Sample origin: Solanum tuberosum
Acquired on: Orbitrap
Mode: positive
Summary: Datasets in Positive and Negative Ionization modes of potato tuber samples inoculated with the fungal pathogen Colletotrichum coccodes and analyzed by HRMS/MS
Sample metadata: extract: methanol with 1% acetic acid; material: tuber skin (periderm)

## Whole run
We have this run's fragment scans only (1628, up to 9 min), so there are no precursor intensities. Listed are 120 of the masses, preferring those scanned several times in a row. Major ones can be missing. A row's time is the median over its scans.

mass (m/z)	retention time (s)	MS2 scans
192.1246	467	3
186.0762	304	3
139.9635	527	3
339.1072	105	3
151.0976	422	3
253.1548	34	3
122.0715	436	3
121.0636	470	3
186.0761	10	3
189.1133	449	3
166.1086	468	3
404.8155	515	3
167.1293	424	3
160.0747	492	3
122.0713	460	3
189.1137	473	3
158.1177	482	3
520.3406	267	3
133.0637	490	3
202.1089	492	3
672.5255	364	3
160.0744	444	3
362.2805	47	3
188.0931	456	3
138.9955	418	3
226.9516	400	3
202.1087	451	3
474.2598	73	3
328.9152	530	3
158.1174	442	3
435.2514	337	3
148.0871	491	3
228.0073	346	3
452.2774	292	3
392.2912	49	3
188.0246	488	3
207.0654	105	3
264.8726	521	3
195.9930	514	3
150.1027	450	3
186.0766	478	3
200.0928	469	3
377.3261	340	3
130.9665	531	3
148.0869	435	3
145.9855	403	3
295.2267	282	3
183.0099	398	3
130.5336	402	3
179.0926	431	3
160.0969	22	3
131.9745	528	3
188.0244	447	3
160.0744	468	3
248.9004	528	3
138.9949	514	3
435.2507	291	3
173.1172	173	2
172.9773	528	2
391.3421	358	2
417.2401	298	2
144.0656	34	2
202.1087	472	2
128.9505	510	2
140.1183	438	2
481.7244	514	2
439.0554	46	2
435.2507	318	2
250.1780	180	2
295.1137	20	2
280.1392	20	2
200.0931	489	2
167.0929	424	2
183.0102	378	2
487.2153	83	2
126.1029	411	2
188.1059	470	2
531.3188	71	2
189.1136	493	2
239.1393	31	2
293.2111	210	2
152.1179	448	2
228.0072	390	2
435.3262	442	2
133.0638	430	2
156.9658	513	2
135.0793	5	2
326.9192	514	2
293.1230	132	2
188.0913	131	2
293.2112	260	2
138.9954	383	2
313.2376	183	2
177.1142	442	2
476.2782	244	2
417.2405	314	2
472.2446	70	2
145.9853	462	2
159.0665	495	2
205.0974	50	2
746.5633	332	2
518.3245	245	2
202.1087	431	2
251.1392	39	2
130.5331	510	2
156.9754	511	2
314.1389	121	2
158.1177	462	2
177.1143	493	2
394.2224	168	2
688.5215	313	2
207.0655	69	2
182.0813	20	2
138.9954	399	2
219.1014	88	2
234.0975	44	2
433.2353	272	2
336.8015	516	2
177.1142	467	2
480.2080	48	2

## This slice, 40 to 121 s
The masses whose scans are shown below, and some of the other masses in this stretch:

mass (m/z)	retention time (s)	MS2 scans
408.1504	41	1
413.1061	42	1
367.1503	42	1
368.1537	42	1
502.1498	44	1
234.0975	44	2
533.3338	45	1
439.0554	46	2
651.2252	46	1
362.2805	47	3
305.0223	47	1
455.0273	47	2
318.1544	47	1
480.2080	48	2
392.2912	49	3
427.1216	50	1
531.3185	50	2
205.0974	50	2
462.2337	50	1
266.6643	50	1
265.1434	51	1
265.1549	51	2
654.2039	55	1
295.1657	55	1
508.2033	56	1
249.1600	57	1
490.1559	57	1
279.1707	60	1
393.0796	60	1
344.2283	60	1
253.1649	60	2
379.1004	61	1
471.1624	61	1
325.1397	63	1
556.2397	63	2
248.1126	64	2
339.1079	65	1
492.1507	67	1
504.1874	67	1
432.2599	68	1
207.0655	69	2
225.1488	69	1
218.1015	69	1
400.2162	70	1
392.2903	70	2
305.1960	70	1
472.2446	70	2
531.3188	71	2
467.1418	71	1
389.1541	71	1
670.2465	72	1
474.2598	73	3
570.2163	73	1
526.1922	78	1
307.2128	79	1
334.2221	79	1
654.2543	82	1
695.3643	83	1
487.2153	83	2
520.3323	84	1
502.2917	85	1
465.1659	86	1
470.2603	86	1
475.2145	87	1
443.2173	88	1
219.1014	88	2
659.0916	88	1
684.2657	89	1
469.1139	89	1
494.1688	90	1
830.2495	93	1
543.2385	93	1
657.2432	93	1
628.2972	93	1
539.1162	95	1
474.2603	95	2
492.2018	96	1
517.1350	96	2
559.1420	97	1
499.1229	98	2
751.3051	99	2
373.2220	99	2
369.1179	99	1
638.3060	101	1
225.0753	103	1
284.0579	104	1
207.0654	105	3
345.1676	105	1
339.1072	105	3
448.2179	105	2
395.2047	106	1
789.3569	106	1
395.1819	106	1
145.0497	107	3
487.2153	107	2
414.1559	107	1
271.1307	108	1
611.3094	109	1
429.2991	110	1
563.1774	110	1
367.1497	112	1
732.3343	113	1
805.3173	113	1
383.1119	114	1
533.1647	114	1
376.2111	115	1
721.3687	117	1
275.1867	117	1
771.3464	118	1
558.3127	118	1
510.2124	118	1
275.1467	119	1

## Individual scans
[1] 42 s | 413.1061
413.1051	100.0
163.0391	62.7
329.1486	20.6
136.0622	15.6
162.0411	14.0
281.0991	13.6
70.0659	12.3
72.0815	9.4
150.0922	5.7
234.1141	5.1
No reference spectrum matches. Formula: undetermined. By mass alone: 150.0922 C9H12NO+, 136.0622 C5H6N5+, 72.0815 C4H10N+, 70.0659 C4H8N+. Often a marker: 136.0622 (protonated adenine), 70.0659 (proline immonium); isomers are possible.

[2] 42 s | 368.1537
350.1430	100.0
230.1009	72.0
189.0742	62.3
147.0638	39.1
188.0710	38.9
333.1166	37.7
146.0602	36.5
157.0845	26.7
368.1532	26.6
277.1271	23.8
Ion formula probably C17H23N2O7+. What was isolated is the M+1 isotope of that ion.

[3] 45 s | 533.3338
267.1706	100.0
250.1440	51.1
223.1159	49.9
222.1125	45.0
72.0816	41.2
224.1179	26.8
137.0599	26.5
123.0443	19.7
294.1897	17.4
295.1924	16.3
The ion at 267.1706 would be the monomer if this is a proton-bound dimer. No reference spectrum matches. Formula candidates: C28H45N4O6+, score 0.14. By mass alone: 123.0443 C7H7O2+, 72.0816 C4H10N+.

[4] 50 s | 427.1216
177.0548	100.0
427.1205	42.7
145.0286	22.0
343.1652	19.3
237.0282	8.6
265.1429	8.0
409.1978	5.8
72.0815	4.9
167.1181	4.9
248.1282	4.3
C17H24NaO11+; most likely C17H24O11 as [M+Na]+. No structure assigned. This scan alone may not settle the call.
Peak formulas, by exact mass: 145.0286: C9H5O2+ | 177.0548: C10H9O3+ | 265.1429: C15H21O4+ | 427.1205: C17H24NaO11+ (precursor)

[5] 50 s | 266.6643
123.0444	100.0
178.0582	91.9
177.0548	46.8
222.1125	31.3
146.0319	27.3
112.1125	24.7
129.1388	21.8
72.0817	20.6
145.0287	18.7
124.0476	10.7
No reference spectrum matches. Formula: undetermined.

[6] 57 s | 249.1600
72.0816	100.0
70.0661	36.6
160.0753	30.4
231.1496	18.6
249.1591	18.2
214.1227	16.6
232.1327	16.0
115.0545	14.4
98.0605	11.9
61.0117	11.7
C14H21N2O2+; most likely C14H20N2O2 as [M+H]+. No structure assigned.
Peak formulas, by exact mass: 70.0661: C4H8N+ | 72.0816: C4H10N+ | 98.0605: C5H8NO+ | 115.0545: C9H7+ | 160.0753: C10H10NO+ (loss of C4H11NO) | 214.1227: C14H16NO+ (loss of H2O + NH3) | 231.1496: C14H19N2O+ (loss of H2O) | 232.1327: C14H18NO2+ (loss of NH3) | 249.1591: C14H21N2O2+ (precursor)

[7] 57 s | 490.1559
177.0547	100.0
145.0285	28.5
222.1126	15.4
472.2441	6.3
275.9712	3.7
C20H28NO13+; most likely C20H24O13 as [M+NH4]+. No structure assigned.
Structure candidates for C20H24O13 [M+NH4]+, most likely first: 0.13 COc1cc(C=CC(=O)OCC2OC(OC(CC(=O)O)C(=O)O)C(O)C(O)C2O)ccc1O (in silico) | 0.03 COc1cc(C=CC(=O)OCC2OC(OC(C)(C(=O)O)C(=O)O)C(O)C(O)C2O)ccc1O (in silico) | 0.84 none of these
Peak formulas, by exact mass: 145.0285: C9H5O2+ | 177.0547: C10H9O3+ | 222.1126: C12H16NO3+

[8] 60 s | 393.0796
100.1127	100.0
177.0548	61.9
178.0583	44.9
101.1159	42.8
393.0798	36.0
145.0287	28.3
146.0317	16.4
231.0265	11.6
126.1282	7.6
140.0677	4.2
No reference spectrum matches. Formula: undetermined. Losses from the precursor: C6H10O5 to 231.0265. By mass alone: 126.1282 C8H16N+, 100.1127 C6H14N+.

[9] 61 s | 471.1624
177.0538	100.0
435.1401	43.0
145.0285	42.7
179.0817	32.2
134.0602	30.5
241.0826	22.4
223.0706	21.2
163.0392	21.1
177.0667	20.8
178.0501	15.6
C20H27N2O11+; most likely C20H26N2O11 as [M+H]+. No structure assigned.
Peak formulas, by exact mass: 134.0602: C8H8NO+ | 145.0285: C9H5O2+ | 163.0392: C9H7O3+ | 177.0667: C9H9N2O2+ | 178.0501: C9H8NO3+ | 179.0817: C9H11N2O2+ | 241.0826: C10H13N2O5+ | 435.1401: C20H23N2O9+ (loss of 2 H2O)

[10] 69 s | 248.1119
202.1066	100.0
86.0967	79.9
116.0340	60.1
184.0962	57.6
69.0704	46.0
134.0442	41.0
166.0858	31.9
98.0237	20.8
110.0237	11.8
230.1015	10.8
C10H18NO6+; most likely C10H17NO6 as [M+H]+. No structure assigned. Class: Carboxylic acids and derivatives.
Structure candidates for C10H17NO6 [M+H]+, most likely first: 0.16 CCC(C)C(NC(=O)C(O)CC(=O)O)C(=O)O (in silico) | 0.05 CCC(C)C(NC(=O)CC(O)C(=O)O)C(=O)O | 0.79 none of these
Peak formulas, by exact mass: 69.0704: C5H9+ | 86.0967: C5H12N+ | 98.0237: C4H4NO2+ | 110.0237: C5H4NO2+ | 116.0340: C4H6NO3+ | 134.0442: C4H8NO4+ | 166.0858: C9H12NO2+ | 184.0962: C9H14NO3+ (loss of CH2O2 + H2O)

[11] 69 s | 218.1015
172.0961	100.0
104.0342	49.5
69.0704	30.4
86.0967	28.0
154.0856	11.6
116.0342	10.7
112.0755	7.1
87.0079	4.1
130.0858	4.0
C9H16NO5+; most likely C9H15NO5 as [M+H]+. No structure assigned. Class: Carboxylic acids and derivatives.
Structure candidates for C9H15NO5 [M+H]+, most likely first: 0.19 2-[(2-carboxyacetyl)amino]-3-methylpentanoic acid, CCC(C)C(NC(=O)CC(=O)O)C(=O)O (in silico) | 0.81 none of these
Peak formulas, by exact mass: 69.0704: C5H9+ | 86.0967: C5H12N+ | 87.0079: C3H3O3+ | 104.0342: C3H6NO3+ | 112.0755: C6H10NO+ | 116.0342: C4H6NO3+ | 130.0858: C6H12NO2+ (loss of C3H4O3)

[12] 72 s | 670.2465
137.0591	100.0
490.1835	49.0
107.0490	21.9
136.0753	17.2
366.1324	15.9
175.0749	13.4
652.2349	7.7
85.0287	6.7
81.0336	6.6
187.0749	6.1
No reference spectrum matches. Formula candidates: C29H40N3O15+, score 0.09. Losses from the precursor: C6H12O6 to 490.1835. By mass alone: 85.0287 C4H5O2+, 81.0336 C5H5O+.

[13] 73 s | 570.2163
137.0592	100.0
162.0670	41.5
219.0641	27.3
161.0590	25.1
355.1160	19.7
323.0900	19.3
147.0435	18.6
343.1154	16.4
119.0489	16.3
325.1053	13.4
Ion formula probably C26H36NO13+. This scan alone may not settle the call.
Peak formulas, by exact mass: 119.0489: C8H7O+ | 137.0592: C8H9O2+ | 147.0435: C9H7O2+ | 162.0670: C10H10O2+•

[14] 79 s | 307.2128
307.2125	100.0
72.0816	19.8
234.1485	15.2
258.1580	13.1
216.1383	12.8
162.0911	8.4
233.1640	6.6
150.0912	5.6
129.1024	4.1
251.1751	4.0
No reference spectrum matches. Formula: undetermined. By mass alone: 129.1024 C6H13N2O+, 72.0816 C4H10N+.

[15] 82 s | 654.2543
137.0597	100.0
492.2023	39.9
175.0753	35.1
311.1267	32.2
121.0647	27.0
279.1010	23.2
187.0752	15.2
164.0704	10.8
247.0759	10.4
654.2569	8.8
Ion formula probably C34H40NO12+.
Peak formulas, by exact mass: 121.0647: C8H9O+ | 137.0597: C8H9O2+ | 164.0704: C9H10NO2+ | 175.0753: C11H11O2+ | 187.0752: C12H11O2+ | 247.0759: C17H11O2+ | 279.1010: C18H15O3+ | 492.2023: C28H30NO7+ | 654.2569: C34H40NO12+ (precursor)

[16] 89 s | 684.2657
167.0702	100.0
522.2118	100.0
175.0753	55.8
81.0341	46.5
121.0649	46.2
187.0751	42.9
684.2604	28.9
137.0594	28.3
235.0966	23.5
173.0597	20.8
C35H42NO13+; most likely C35H41NO13 as [M+H]+. No structure assigned.
Peak formulas, by exact mass: 81.0341: C5H5O+ | 121.0649: C8H9O+ | 137.0594: C8H9O2+ | 167.0702: C9H11O3+ | 173.0597: C11H9O2+ | 175.0753: C11H11O2+ | 187.0751: C12H11O2+ | 235.0966: C13H15O4+ | 522.2118: C29H32NO8+ | 684.2604: C35H42NO13+ (precursor)

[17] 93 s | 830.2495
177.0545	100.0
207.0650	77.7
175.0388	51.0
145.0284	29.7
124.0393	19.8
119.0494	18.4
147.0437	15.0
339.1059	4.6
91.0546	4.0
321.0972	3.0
Ion formula probably C39H44NO19+.
Peak formulas, by exact mass: 119.0494: C8H7O+ | 124.0393: C6H6NO2+ | 145.0284: C9H5O2+ | 147.0437: C9H7O2+ | 175.0388: C10H7O3+ | 177.0545: C10H9O3+ | 207.0650: C11H11O4+

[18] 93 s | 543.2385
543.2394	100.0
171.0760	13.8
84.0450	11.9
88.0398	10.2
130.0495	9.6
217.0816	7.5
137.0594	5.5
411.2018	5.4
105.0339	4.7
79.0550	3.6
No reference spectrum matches. Formula: undetermined. By mass alone: 171.0760 C7H11N2O3+, 130.0495 C5H8NO3+, 88.0398 C3H6NO2+, 84.0450 C4H6NO+, 79.0550 C6H7+. Often a marker: 84.0450 (glutamate or glutamine fragment); isomers are possible.

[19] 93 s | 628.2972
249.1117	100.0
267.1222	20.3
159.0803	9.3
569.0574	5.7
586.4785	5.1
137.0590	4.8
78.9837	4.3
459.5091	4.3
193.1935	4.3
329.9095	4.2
C30H46NO13+; most likely C30H42O13 as [M+NH4]+. No structure assigned.
Peak formulas, by exact mass: 137.0590: C8H9O2+ | 159.0803: C11H11O+ | 249.1117: C14H17O4+ | 267.1222: C14H19O5+

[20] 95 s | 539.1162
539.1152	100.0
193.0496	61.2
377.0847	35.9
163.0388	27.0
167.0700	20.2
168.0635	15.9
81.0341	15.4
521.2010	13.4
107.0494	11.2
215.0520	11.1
C25H24NaO12+; most likely C25H24O12 as [M+Na]+. No structure assigned.
Structure candidates for C25H24O12 [M+Na]+, most likely first: 0.20 Isochlorogenic acid A, O=C(C=Cc1ccc(O)c(O)c1)OC1CC(O)(C(=O)O)CC(OC(=O)C=Cc2ccc(O)c(O)c2)C1O | 0.09 Cynarin, O=C(C=Cc1ccc(O)c(O)c1)OC1CC(OC(=O)C=Cc2ccc(O)c(O)c2)(C(=O)O)CC(O)C1O | 0.09 1,4-Dicaffeoylquinic acid, O=C(C=Cc1ccc(O)c(O)c1)OC1C(O)CC(OC(=O)C=Cc2ccc(O)c(O)c2)(C(=O)O)CC1O | 0.08 3,4-di-O-caffeoylquinic acid, O=C(C=Cc1ccc(O)c(O)c1)OC1CC(O)(C(=O)O)CC(O)C1OC(=O)C=Cc1ccc(O)c(O)c1 | 0.08 O=C(C=Cc1ccc(O)c(O)c1)OC1CC(O)(C(=O)O)CC(O)C1OC(=O)C=Cc1cc(O)cc(O)c1 | 0.46 none of these
Peak formulas, by exact mass: 81.0341: C5H5O+ | 107.0494: C7H7O+ | 163.0388: C9H7O3+ | 167.0700: C9H11O3+ | 193.0496: C10H9O4+ | 377.0847: C16H18NaO9+ | 539.1152: C25H24NaO12+ (precursor)

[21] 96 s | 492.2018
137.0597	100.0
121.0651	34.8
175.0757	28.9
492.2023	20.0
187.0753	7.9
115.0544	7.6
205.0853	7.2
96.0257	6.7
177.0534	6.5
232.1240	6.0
Ion formula probably C28H30NO7+.
Peak formulas, by exact mass: 115.0544: C9H7+ | 121.0651: C8H9O+ | 137.0597: C8H9O2+ | 175.0757: C11H11O2+ | 187.0753: C12H11O2+ | 492.2023: C28H30NO7+ (precursor)

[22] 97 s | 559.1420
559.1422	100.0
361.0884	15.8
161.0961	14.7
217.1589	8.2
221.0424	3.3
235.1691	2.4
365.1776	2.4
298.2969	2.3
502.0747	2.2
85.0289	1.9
C25H28NaO13+; most likely C25H28O13 as [M+Na]+. No structure assigned.
Structure candidates for C25H28O13 [M+Na]+, most likely first: 0.08 COc1cc(C=CC(=O)OCC2OC(Oc3c(OC)cc(C(=O)O)cc3OC)C(O)C(O)C2O)ccc1O (in silico) | 0.07 COc1cc(C(=O)OCC2OC3c4c(cc(OC)c(OC)c4OC)C(=O)OC3C(O)C2O)cc(OC)c1O | 0.07 COc1cc(C(=O)OCC2OC(Oc3ccc(O)c4c3C(O)CCC4=O)C(O)C(O)C2O)cc(OC)c1O | 0.78 none of these
Peak formulas, by exact mass: 85.0289: C4H5O2+ | 161.0961: C11H13O+ | 217.1589: C15H21O+ | 221.0424: C9H10NaO5+ | 235.1691: C15H23O2+ | 502.0747: C21H19NaO13+• | 559.1422: C25H28NaO13+ (precursor)

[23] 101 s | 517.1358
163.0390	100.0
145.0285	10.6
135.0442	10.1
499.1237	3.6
Appears at about the same time as scan 20, and together they fit one molecule, C25H24O12, as [M+Na]+ there and [M+H]+ here. Isochlorogenic acid A, O=C(C=Cc1ccc(O)c(O)c1)OC1CC(O)(C(=O)O)CC(OC(=O)C=Cc2ccc(O)c(O)c2)C1O or a close isomer (C25H24O12, [M+H]+). Class: Organooxygen compounds.
Structure candidates for C25H24O12 [M+H]+, most likely first: 0.42 Isochlorogenic acid A, O=C(C=Cc1ccc(O)c(O)c1)OC1CC(O)(C(=O)O)CC(OC(=O)C=Cc2ccc(O)c(O)c2)C1O | 0.17 3,4-di-O-caffeoylquinic acid, O=C(C=Cc1ccc(O)c(O)c1)OC1CC(O)(C(=O)O)CC(O)C1OC(=O)C=Cc1ccc(O)c(O)c1 | 0.13 Cynarin, O=C(C=Cc1ccc(O)c(O)c1)OC1CC(OC(=O)C=Cc2ccc(O)c(O)c2)(C(=O)O)CC(O)C1O | 0.06 1,4-Dicaffeoylquinic acid, O=C(C=Cc1ccc(O)c(O)c1)OC1C(O)CC(OC(=O)C=Cc2ccc(O)c(O)c2)(C(=O)O)CC1O | 0.22 none of these
Peak formulas, by exact mass: 135.0442: C8H7O2+ | 145.0285: C9H5O2+ | 163.0390: C9H7O3+

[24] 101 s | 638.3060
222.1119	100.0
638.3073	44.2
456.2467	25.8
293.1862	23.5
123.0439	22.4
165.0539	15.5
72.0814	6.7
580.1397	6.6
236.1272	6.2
Ion formula C34H44N3O9+; adduct and structure open.

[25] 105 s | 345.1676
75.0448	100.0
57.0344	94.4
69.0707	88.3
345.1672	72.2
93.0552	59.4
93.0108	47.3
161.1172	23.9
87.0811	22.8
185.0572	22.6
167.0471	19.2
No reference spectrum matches. Formula: undetermined. By mass alone: 93.0552 C3H9O3+, 87.0811 C5H11O+, 75.0448 C3H7O2+, 69.0707 C5H9+.

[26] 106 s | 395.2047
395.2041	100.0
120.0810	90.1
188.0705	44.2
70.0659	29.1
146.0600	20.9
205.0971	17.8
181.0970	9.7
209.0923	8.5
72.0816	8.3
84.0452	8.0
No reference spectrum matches. Formula: undetermined. By mass alone: 120.0810 C8H10N+, 84.0452 C4H6NO+, 72.0816 C4H10N+, 70.0659 C4H8N+. Often a marker: 120.0810 (phenylalanine immonium), 70.0659 (proline immonium); isomers are possible.

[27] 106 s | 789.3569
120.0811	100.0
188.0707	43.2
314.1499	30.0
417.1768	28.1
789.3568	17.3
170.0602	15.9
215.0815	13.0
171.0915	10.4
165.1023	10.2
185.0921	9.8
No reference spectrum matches. Formula: undetermined. By mass alone: 171.0915 C11H11N2+, 120.0811 C8H10N+. Often a marker: 120.0811 (phenylalanine immonium); isomers are possible.

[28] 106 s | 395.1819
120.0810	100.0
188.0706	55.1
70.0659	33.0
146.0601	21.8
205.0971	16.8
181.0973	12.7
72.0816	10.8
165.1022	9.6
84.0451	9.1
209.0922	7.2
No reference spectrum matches. Formula candidates: C19H27N2O7+, score 0.42. By mass alone: 120.0810 C8H10N+, 84.0451 C4H6NO+, 72.0816 C4H10N+, 70.0659 C4H8N+. Often a marker: 120.0810 (phenylalanine immonium), 70.0659 (proline immonium); isomers are possible.

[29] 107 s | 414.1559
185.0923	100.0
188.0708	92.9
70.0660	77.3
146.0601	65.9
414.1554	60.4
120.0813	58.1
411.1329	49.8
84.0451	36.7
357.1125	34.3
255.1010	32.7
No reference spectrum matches. Formula: undetermined. By mass alone: 120.0813 C8H10N+, 84.0451 C4H6NO+, 70.0660 C4H8N+. Often a marker: 120.0813 (phenylalanine immonium), 84.0451 (glutamate or glutamine fragment), 70.0660 (proline immonium); isomers are possible.

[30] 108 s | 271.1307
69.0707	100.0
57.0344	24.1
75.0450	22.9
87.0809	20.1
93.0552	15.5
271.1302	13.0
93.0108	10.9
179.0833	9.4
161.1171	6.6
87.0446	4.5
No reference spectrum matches. Formula candidates: C10H24O6P+, score 0.67. If right, neutral C10H23O6P, [M+H]+. If C10H24O6P+: assigned ions: 179.0833 C7H16O3P+, 161.1171 C8H17O3+, 93.0552 C3H9O3+, 87.0809 C5H11O+, 87.0446 C4H7O2+, 75.0450 C3H7O2+, 69.0707 C5H9+, 57.0344 C3H5O+.

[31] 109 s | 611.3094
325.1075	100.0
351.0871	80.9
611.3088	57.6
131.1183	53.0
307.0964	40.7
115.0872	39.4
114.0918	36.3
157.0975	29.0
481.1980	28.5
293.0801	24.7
C32H43N4O8+; most likely C32H42N4O8 as [M+H]+. No structure assigned.
Structure candidates for C32H42N4O8 [M+H]+, most likely first: 0.22 COc1cc(C2Oc3c(OC)cc(C=CC(=O)NCCCCNC(C)=O)cc3C2C(=O)NCCCCNC(C)=O)ccc1O (in silico) | 0.78 none of these
Peak formulas, by exact mass: 114.0918: C6H12NO+ | 115.0872: C5H11N2O+ | 131.1183: C6H15N2O+ | 157.0975: C7H13N2O2+ | 307.0964: C19H15O4+ | 325.1075: C19H17O5+ | 351.0871: C20H15O6+ | 481.1980: C26H29N2O7+ | 611.3088: C32H43N4O8+ (precursor)

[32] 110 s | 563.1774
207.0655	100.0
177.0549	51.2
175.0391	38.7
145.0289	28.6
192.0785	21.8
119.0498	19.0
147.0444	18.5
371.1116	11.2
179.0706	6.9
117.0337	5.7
C27H31O13+; most likely C27H30O13 as [M+H]+. No structure assigned.
Peak formulas, by exact mass: 117.0337: C8H5O+ | 119.0498: C8H7O+ | 145.0289: C9H5O2+ | 147.0444: C9H7O2+ | 175.0391: C10H7O3+ | 177.0549: C10H9O3+ | 179.0706: C10H11O3+ | 192.0785: C11H12O3+• | 207.0655: C11H11O4+ | 371.1116: C20H19O7+

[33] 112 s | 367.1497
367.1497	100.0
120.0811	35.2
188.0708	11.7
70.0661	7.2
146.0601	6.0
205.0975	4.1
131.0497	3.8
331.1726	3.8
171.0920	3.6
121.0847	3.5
Ion formula probably C17H23N2O7+. This spectrum alone may not be enough to confirm it.
Peak formulas, by exact mass: 70.0661: C4H8N+ | 120.0811: C8H10N+ | 131.0497: C9H7O+ | 146.0601: C9H8NO+ | 171.0920: C11H11N2+ | 188.0708: C11H10NO2+ | 205.0975: C11H13N2O2+ | 367.1497: C17H23N2O7+ (precursor)

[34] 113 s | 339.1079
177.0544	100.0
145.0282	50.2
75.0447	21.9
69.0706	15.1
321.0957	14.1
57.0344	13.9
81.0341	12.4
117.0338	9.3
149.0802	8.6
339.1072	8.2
Ion formula C16H19O8+; adduct and structure open.
Peak formulas, by exact mass: 57.0344: C3H5O+ | 69.0706: C5H9+ | 75.0447: C3H7O2+ | 81.0341: C5H5O+ | 117.0338: C8H5O+ | 145.0282: C9H5O2+ | 149.0802: C6H13O4+ | 177.0544: C10H9O3+ | 339.1072: C16H19O8+ (precursor)

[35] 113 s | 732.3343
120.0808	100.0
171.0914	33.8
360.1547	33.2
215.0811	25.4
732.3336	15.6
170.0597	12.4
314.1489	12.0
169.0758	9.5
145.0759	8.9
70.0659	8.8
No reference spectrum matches. Formula candidates: C36H50N3O13+, score 0.11. By mass alone: 171.0914 C11H11N2+, 145.0759 C9H9N2+, 120.0808 C8H10N+, 70.0659 C4H8N+. Often a marker: 120.0808 (phenylalanine immonium); isomers are possible.

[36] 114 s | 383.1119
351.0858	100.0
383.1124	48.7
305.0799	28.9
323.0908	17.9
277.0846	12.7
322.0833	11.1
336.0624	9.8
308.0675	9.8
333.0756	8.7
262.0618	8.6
Ion formula probably C21H19O7+.
Peak formulas, by exact mass: 322.0833: C19H14O5+• | 323.0908: C19H15O5+ (loss of C2H4O2) | 333.0756: C20H13O5+ | 351.0858: C20H15O6+ (loss of CH4O) | 383.1124: C21H19O7+ (precursor)

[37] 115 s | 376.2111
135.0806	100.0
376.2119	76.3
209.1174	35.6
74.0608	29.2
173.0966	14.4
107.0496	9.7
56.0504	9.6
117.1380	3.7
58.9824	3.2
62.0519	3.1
Likely CC(C)(c1ccc(OCC(O)CN)cc1)c1ccc(OCC(O)CO)cc1 (C21H29NO5, [M+H]+).
Structure candidates for C21H29NO5 [M+H]+, most likely first: 0.82 CC(C)(c1ccc(OCC(O)CN)cc1)c1ccc(OCC(O)CO)cc1 | 0.18 none of these
Peak formulas, by exact mass: 56.0504: C3H6N+ | 74.0608: C3H8NO+ | 107.0496: C7H7O+ | 135.0806: C9H11O+ | 173.0966: C12H13O+ | 209.1174: C12H17O3+ (*C(C)(C)c1ccc(OCC(O)CO)cc1) | 376.2119: C21H30NO5+ (precursor)

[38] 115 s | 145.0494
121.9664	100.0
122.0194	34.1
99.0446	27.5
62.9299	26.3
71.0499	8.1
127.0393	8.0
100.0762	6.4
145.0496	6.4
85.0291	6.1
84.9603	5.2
Ion formula C6H9O4+; adduct and structure open. Much of the strong signal is not assigned to this ion.

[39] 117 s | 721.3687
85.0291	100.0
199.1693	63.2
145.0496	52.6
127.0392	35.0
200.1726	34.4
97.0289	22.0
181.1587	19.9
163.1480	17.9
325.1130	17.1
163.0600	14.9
C30H58NO18+; most likely C30H54O18 as [M+NH4]+. No structure assigned. What was isolated is the M+1 isotope of that ion.

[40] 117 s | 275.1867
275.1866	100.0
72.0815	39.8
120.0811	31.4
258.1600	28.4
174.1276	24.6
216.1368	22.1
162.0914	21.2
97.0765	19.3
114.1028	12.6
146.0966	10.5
Ion formula probably C15H23N4O+. This spectrum alone may not be enough to confirm it.
Structure candidates for C15H22N4O [M+H]+, most likely first: 0.10 CNC(=N)NCCCCNC(=O)C=Cc1ccccc1 (in silico) | 0.90 none of these
Peak formulas, by exact mass: 72.0815: C4H10N+ | 97.0765: C5H9N2+ | 114.1028: C5H12N3+ | 120.0811: C8H10N+ | 146.0966: C10H12N+ | 162.0914: C10H12NO+ | 174.1276: C12H16N+ | 216.1368: C12H16N4+• | 258.1600: C15H20N3O+ (loss of NH3) | 275.1866: C15H23N4O+ (precursor)

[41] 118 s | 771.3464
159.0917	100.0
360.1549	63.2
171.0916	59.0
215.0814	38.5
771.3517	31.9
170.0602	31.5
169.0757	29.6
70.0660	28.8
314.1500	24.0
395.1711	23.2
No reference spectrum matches. Formula: undetermined. By mass alone: 171.0916 C11H11N2+, 159.0917 C10H11N2+, 70.0660 C4H8N+. Often a marker: 159.0917 (tryptophan immonium), 70.0660 (proline immonium); isomers are possible.

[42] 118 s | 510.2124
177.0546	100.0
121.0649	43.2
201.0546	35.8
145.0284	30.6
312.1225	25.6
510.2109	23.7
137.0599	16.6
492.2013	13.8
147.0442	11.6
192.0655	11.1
Likely Erythro-canabisine H, COc1cc(C(O)C(CO)Oc2ccc(C=CC(=O)NCCc3ccc(O)cc3)cc2OC)ccc1O (C28H31NO8, [M+H]+). Class: Lignan glycosides.
Structure candidates for C28H31NO8 [M+H]+, most likely first: 0.75 Erythro-canabisine H, COc1cc(C(O)C(CO)Oc2ccc(C=CC(=O)NCCc3ccc(O)cc3)cc2OC)ccc1O | 0.25 none of these
Peak formulas, by exact mass: 121.0649: C8H9O+ (*CCc1ccc(O)cc1) | 137.0599: C8H9O2+ | 145.0284: C9H5O2+ | 147.0442: C9H7O2+ coumaroyl acylium | 177.0546: C10H9O3+ feruloyl acylium | 192.0655: C10H10NO3+ | 201.0546: C12H9O3+ | 312.1225: C18H18NO4+ (*Oc1ccc(C=CC(=O)NCCc2ccc(O)cc2)cc1OC) | 492.2013: C28H30NO7+ (loss of H2O) | 510.2109: C28H32NO8+ (precursor)

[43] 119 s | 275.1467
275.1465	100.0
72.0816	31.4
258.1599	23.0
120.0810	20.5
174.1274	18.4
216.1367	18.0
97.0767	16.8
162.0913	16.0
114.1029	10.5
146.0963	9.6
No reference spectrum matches. Formula: undetermined. By mass alone: 146.0963 C10H12N+, 120.0810 C8H10N+, 114.1029 C5H12N3+, 97.0767 C5H9N2+, 72.0816 C4H10N+. Often a marker: 120.0810 (phenylalanine immonium); isomers are possible.

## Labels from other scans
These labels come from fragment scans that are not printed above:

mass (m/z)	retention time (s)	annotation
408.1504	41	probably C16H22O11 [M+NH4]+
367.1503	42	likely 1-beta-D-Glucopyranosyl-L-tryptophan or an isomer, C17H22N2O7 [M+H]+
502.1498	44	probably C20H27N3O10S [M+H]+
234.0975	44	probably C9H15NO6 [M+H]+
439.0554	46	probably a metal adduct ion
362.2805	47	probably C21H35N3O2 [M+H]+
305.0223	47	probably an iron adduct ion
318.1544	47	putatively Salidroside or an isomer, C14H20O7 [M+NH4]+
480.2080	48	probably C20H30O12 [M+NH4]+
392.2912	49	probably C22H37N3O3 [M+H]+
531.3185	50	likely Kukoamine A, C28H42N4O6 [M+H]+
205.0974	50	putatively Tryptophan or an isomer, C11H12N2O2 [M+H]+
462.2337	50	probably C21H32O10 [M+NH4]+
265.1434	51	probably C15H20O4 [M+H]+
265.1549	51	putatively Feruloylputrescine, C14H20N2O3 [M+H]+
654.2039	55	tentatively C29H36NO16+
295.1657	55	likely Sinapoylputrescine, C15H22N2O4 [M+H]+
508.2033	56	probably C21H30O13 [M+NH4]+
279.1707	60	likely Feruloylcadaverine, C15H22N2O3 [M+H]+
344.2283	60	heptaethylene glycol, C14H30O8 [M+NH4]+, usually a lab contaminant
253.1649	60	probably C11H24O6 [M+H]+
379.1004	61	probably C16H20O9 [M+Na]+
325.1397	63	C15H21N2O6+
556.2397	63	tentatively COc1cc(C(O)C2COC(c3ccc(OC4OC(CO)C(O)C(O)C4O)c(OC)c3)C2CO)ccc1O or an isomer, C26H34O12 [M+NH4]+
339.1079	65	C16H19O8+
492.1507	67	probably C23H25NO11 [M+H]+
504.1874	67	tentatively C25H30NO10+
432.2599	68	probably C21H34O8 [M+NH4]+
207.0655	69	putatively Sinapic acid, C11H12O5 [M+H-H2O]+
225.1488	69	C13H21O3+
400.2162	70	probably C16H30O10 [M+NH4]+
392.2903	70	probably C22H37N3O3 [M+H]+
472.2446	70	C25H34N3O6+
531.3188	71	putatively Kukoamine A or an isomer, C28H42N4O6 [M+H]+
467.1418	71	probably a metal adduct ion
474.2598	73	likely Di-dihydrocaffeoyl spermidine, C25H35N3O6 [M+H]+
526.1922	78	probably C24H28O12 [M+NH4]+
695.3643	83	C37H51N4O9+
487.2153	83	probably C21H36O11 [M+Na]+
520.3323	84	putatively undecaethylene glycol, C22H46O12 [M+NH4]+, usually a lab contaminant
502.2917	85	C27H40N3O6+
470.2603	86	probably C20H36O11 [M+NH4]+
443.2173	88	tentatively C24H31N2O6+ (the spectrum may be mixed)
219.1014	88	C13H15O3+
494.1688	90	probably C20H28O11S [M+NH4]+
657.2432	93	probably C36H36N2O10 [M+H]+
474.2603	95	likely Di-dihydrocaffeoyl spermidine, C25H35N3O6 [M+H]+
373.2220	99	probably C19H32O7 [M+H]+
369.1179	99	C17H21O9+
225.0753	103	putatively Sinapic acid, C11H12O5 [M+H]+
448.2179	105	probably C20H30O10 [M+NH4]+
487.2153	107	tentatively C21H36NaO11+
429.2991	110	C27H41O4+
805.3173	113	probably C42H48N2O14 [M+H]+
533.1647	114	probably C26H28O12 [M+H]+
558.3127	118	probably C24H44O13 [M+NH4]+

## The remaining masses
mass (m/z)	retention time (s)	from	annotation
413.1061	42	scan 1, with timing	probably [M+Na]+ of the molecule that gives 408.1504 (C16H22O11)
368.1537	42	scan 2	perhaps an isotope peak of C17H23N2O7+
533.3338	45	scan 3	unknown
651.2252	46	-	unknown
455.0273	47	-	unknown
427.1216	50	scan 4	probably C17H24O11 [M+Na]+
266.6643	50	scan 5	unknown
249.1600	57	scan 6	probably C14H20N2O2 [M+H]+
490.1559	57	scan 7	probably C20H24O13 [M+NH4]+
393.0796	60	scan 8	unknown
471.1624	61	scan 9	probably C20H26N2O11 [M+H]+
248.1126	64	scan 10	probably C10H17NO6 [M+H]+
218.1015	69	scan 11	probably C9H15NO5 [M+H]+
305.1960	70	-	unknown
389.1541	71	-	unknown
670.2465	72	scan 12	unknown
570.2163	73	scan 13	tentatively C26H36NO13+
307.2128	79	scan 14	unknown
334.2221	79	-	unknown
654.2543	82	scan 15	tentatively C34H40NO12+
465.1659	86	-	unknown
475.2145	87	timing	probably [M+Na]+ of the molecule that gives 470.2603 (C20H36O11)
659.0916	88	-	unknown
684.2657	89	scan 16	probably C35H41NO13 [M+H]+
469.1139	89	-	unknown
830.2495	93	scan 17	tentatively C39H44NO19+
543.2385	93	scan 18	unknown
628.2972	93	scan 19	probably C30H42O13 [M+NH4]+
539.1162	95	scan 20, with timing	probably [M+Na]+ of the molecule that gives 517.1350 (Isochlorogenic acid A or an isomer)
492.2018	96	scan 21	tentatively C28H30NO7+
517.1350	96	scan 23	Isochlorogenic acid A or an isomer, C25H24O12 [M+H]+
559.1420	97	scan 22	probably C25H28O13 [M+Na]+
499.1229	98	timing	probably [M+H-H2O]+ of the molecule that gives 517.1350 (Isochlorogenic acid A or an isomer)
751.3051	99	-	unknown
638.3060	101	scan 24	probably C34H44N3O9+
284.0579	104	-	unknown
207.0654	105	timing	probably [M+H-H2O]+ of the molecule that gives 225.0753 (putatively Sinapic acid)
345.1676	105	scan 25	unknown
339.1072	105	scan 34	C16H19O8+
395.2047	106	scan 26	unknown
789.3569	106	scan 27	unknown
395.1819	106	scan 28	unknown
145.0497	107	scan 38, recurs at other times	probably C6H9O4+ (the spectrum may be mixed) (perhaps background, or a peak's tail)
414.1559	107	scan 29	unknown
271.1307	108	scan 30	unknown
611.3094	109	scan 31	probably C32H42N4O8 [M+H]+
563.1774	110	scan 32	probably C27H30O13 [M+H]+
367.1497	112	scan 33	tentatively C17H23N2O7+
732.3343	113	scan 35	unknown
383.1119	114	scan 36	tentatively C21H19O7+
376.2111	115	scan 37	likely CC(C)(c1ccc(OCC(O)CN)cc1)c1ccc(OCC(O)CO)cc1, C21H29NO5 [M+H]+, usually a lab contaminant
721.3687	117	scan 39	perhaps an isotope peak of C30H58NO18+
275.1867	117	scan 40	tentatively C15H23N4O+
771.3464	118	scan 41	unknown
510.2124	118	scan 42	likely Erythro-canabisine H, C28H31NO8 [M+H]+
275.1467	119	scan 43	unknown

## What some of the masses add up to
- At 41 s, 2 masses probably come from one molecule, C16H22O11: 408.1504 [M+NH4]+ and 413.1061 [M+Na]+.
- At 86 s, 2 masses probably come from one molecule, C20H36O11: 470.2603 [M+NH4]+ and 475.2145 [M+Na]+.
- At 96 s, 3 masses probably come from one molecule, Isochlorogenic acid A or an isomer (C25H24O12): 517.1350 [M+H]+, 539.1162 [M+Na]+ and 499.1229 [M+H-H2O]+.
- At 103 s, 2 masses probably come from one molecule, putatively Sinapic acid (C11H12O5): 225.0753 [M+H]+ and 207.0654 [M+H-H2O]+.